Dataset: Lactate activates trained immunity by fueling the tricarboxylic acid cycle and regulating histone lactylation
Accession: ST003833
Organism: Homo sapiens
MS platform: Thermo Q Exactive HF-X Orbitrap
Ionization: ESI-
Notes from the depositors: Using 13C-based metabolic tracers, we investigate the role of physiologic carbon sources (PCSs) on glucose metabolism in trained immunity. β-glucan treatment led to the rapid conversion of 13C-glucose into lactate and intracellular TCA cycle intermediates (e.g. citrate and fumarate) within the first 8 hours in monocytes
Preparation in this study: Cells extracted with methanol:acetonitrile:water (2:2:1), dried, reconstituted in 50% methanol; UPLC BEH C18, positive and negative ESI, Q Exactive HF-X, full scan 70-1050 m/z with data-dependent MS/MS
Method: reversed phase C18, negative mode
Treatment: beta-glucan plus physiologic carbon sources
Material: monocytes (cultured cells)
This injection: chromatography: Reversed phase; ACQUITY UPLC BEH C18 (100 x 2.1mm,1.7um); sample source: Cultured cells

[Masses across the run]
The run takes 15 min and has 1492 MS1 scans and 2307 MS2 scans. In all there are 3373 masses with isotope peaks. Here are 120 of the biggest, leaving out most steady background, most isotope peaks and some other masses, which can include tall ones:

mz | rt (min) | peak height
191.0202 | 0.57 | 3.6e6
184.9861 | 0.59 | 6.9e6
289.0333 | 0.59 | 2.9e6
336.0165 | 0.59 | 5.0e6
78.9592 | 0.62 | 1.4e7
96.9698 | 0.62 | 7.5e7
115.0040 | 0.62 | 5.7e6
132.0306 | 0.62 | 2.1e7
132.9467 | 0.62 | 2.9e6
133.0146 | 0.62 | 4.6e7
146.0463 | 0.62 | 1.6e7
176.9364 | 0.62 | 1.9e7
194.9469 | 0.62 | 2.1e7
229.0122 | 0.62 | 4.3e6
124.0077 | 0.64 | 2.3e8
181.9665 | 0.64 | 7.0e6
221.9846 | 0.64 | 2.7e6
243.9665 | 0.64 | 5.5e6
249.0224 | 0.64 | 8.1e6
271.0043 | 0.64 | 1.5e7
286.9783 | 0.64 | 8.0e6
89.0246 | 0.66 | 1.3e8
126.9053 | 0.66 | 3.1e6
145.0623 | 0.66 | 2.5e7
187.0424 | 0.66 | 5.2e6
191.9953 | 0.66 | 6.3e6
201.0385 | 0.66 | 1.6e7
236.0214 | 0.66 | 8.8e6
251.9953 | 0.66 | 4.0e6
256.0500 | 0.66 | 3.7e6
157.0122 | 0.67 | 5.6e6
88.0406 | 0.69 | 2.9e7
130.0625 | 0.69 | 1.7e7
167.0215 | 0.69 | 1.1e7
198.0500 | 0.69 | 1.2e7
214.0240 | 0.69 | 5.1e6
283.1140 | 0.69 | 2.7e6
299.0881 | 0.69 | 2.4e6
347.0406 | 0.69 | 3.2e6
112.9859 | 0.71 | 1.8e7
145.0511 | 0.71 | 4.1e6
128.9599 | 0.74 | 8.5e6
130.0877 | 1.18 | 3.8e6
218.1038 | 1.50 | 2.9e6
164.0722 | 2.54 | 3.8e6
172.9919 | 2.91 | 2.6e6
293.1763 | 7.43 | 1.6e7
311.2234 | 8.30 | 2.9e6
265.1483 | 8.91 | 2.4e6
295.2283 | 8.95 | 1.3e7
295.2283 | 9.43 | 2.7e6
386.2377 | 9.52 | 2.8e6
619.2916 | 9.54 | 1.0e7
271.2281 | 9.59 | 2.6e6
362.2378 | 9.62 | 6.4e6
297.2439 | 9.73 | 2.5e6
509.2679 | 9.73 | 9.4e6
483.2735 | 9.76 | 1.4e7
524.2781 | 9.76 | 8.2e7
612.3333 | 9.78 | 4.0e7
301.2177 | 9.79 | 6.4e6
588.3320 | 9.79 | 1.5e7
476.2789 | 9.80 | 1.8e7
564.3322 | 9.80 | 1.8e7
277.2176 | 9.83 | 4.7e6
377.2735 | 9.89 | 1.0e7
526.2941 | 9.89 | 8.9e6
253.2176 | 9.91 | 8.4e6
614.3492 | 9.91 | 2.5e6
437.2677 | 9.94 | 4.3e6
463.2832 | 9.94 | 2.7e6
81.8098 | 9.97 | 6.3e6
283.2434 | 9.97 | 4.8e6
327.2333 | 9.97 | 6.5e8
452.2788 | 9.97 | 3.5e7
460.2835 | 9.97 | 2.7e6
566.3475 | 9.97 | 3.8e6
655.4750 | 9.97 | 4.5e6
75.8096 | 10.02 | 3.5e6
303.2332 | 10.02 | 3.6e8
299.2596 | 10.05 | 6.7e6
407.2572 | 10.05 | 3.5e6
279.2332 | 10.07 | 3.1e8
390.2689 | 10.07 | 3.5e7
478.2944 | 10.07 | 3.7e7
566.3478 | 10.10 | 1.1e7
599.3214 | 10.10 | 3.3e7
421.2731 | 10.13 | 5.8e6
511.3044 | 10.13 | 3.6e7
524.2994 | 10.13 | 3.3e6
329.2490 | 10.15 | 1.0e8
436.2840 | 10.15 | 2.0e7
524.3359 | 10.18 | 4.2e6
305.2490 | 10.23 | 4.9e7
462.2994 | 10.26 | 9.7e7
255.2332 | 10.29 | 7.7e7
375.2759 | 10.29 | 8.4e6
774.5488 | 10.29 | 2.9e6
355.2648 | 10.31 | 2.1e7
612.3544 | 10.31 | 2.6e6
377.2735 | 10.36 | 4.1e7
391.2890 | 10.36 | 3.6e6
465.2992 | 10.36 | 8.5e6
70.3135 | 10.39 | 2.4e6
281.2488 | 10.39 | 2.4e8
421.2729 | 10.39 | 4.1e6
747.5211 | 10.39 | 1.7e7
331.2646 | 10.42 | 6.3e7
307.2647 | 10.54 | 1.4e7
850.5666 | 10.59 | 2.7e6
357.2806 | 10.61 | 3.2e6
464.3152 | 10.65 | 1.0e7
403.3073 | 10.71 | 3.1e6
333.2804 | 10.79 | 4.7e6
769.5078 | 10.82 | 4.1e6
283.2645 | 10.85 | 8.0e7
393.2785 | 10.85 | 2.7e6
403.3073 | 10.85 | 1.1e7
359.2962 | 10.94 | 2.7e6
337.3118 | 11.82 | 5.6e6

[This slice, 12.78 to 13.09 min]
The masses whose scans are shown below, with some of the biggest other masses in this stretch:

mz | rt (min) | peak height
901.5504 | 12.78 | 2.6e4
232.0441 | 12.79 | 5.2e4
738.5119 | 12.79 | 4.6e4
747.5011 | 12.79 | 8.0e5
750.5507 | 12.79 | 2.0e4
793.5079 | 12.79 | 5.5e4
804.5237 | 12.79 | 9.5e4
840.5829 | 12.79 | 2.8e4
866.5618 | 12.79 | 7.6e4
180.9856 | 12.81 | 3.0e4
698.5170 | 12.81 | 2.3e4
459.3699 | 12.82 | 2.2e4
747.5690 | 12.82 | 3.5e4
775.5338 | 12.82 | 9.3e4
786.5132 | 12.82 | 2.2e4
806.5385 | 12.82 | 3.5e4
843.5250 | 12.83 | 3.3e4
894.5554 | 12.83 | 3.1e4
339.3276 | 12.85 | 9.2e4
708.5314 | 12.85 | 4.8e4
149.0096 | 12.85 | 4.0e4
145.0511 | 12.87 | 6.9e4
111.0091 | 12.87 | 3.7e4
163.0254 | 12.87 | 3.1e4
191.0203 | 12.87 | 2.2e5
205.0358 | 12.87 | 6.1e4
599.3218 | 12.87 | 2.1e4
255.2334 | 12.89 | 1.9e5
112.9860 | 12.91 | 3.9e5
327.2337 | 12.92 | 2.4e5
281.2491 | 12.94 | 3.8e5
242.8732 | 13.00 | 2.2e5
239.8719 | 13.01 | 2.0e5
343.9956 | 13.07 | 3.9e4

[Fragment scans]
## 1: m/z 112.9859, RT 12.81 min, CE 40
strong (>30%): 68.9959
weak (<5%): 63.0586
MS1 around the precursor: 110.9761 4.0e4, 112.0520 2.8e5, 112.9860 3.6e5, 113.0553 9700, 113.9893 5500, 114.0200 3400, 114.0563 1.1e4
Neutral losses: CO2 to 68.9959. Likely formula C2HF3O2 ([M-H]-, ion C2F3O2-). A better scan would help confirm this. (p = 0.91).
Candidates for C2HF3O2 [M-H]-, with the chance of each:
  Trifluoroacetic acid, O=C(O)C(F)(F)F, p=42%
  2,2-difluoro-2-hydroxyacetyl fluoride, O=C(F)C(O)(F)F, p=17%
  other, p=41%

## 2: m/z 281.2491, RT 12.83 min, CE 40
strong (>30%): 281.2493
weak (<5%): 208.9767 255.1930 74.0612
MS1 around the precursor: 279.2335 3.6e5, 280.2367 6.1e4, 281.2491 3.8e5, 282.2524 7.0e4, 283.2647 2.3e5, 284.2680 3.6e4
Best ion formula, uncertain: C18H33O2-.

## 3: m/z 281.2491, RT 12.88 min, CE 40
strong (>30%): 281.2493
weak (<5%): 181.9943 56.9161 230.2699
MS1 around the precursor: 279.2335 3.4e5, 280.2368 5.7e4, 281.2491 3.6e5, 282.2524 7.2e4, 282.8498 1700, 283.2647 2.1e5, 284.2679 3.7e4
Best ion formula, uncertain: C18H33O2-.

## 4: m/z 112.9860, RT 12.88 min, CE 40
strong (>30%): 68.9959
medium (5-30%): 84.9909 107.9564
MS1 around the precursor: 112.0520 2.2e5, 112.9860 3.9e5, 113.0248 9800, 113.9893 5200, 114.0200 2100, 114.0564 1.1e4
Likely formula C2HF3O2 ([M-H]-, ion C2F3O2-). (p = 0.98).
Candidates for C2HF3O2 [M-H]-, with the chance of each:
  Trifluoroacetic acid, O=C(O)C(F)(F)F, p=47%
  2,2-difluoro-2-hydroxyacetyl fluoride, O=C(F)C(O)(F)F, p=18%
  other, p=35%

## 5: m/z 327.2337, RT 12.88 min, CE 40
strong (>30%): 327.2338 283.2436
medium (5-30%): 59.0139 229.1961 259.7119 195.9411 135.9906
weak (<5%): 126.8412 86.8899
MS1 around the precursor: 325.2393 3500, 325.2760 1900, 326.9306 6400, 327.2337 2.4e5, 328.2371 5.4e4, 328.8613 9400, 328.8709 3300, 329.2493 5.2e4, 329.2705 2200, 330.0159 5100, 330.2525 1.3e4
Assigned product ions: 283.2436 C21H31-, 59.0139 C2H3O2-. [M-H]- of FA 22:6, C22H32O2. (p = 0.93)

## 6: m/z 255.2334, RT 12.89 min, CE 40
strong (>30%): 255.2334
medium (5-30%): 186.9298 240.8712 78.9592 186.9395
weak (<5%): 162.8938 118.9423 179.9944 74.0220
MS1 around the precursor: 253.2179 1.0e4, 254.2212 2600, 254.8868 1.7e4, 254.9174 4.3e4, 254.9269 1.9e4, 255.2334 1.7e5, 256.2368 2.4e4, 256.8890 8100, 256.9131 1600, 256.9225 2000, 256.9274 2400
Likely inorganic or metal-containing ion. (p = 0.80)

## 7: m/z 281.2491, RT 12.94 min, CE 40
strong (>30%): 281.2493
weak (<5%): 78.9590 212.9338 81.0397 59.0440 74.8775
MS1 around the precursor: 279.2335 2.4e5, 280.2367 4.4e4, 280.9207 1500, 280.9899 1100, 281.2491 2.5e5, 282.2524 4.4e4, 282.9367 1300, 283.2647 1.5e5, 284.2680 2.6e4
Best ion formula, uncertain: C18H33O2-.

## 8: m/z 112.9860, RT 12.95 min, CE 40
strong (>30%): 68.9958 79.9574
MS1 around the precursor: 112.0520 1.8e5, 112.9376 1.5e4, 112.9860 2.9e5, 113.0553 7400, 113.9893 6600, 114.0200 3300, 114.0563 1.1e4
Neutral losses: CO2 to 68.9958. Likely formula C2HF3O2 ([M-H]-, ion C2F3O2-). (p = 0.76). Likely class: Carboxylic acids and derivatives.
Candidates for C2HF3O2 [M-H]-, with the chance of each:
  Trifluoroacetic acid, O=C(O)C(F)(F)F, p=47%
  2,2-difluoro-2-hydroxyacetyl fluoride, O=C(F)C(O)(F)F, p=5%
  3,3,4-trifluorodioxetane, FC1OOC1(F)F, p=4%
  other, p=44%

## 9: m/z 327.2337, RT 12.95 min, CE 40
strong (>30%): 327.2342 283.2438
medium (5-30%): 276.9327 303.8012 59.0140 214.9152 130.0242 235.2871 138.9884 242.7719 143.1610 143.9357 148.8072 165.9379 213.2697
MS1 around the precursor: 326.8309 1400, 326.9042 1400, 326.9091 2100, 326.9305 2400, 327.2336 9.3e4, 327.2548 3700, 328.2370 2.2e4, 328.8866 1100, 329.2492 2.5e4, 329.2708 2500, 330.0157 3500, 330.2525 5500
Neutral losses: CO2 to 283.2438. Peaks explained: 283.2438 C21H31-, 59.0140 C2H3O2-. Likely formula C22H32O2 ([M-H]-, ion C22H31O2-).

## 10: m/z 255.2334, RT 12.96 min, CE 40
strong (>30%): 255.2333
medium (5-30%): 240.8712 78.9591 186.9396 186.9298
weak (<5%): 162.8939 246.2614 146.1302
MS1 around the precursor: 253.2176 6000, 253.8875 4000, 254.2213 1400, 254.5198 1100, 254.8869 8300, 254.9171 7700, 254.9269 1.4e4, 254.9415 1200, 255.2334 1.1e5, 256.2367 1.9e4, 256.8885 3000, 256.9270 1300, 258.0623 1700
Best ion formula, uncertain: C16H31O2-.

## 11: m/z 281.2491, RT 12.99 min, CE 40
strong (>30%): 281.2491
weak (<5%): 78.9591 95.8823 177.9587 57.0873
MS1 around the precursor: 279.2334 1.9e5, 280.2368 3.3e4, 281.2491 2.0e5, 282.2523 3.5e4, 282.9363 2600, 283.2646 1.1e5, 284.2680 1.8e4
Best ion formula, uncertain: C18H33O2-.

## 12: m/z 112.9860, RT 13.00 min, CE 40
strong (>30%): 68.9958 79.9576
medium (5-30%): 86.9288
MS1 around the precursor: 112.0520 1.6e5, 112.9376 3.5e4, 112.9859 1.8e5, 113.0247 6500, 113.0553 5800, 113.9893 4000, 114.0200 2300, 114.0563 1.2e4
Neutral losses: CO2 to 68.9958. Tentatively Trifluoroacetic acid, O=C(O)C(F)(F)F (C2HF3O2, [M-H]-). (p = 0.53). Likely class: Carboxylic acids and derivatives.
Candidates for C2HF3O2 [M-H]-, with the chance of each:
  Trifluoroacetic acid, O=C(O)C(F)(F)F, p=53%
  2,2-difluoro-2-hydroxyacetyl fluoride, O=C(F)C(O)(F)F, p=9%
  3,3,4-trifluorodioxetane, FC1OOC1(F)F, p=5%
  other, p=33%

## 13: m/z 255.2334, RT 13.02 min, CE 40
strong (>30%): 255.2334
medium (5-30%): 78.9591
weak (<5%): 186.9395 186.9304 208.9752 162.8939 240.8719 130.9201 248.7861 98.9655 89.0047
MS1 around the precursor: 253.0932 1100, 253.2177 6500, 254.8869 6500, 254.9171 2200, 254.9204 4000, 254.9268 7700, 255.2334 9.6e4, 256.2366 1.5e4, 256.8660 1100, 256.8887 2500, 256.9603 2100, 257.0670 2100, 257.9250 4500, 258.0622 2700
Best ion formula, uncertain: C16H31O2-.

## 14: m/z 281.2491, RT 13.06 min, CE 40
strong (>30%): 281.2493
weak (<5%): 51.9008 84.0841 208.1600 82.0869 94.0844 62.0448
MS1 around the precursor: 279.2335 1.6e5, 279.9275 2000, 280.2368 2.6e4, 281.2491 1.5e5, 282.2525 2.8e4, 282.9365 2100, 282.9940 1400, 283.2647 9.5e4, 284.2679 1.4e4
Best ion formula, uncertain: C18H33O2-. A better scan would help confirm this.

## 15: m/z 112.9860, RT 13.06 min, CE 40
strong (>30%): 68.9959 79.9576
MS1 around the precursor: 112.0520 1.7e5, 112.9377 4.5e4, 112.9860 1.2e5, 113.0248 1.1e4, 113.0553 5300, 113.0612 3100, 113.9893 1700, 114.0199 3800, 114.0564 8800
Likely formula C2HF3O2 ([M-H]-, ion C2F3O2-). (p = 0.96). Likely class: Carboxylic acids and derivatives.
Candidates for C2HF3O2 [M-H]-, with the chance of each:
  Trifluoroacetic acid, O=C(O)C(F)(F)F, p=30%
  2,2-difluoro-2-hydroxyacetyl fluoride, O=C(F)C(O)(F)F, p=6%
  other, p=64%

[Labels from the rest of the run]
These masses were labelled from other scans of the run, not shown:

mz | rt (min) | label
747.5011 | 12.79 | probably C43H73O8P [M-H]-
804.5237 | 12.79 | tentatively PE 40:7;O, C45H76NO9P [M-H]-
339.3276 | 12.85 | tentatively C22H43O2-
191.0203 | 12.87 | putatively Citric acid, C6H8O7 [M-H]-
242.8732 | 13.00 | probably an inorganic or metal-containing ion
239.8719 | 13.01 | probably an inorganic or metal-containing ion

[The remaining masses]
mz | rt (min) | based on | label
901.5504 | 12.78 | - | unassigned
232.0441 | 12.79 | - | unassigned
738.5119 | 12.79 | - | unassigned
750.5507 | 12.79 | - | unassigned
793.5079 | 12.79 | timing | probably [M+HCOO]- of the molecule that gives 747.5011 (C43H73O8P)
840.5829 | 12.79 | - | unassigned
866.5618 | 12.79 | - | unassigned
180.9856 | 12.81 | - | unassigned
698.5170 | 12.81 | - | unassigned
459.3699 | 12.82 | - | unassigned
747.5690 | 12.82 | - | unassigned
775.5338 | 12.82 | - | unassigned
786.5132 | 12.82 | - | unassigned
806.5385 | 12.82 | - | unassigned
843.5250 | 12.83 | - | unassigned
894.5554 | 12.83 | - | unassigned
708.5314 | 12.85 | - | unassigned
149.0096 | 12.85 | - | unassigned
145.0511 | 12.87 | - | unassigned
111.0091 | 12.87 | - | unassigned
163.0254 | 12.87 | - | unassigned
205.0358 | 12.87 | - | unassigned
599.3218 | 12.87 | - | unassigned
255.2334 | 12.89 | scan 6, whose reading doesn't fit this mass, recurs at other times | unassigned (perhaps background, or a peak's tail)
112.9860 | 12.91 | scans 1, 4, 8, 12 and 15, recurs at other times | tentatively Trifluoroacetic acid, C2HF3O2 [M-H]-, usually a lab contaminant (perhaps background, or a peak's tail)
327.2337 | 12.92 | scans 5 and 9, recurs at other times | FA 22:6, C22H32O2 [M-H]- (perhaps background, or a peak's tail)
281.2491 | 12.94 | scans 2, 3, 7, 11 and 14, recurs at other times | tentatively C18H33O2- (perhaps background, or a peak's tail)
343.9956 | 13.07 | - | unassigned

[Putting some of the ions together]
- At 12.79 min, 2 masses probably come from one molecule, C43H73O8P: 747.5011 [M-H]- and 793.5079 [M+HCOO]-.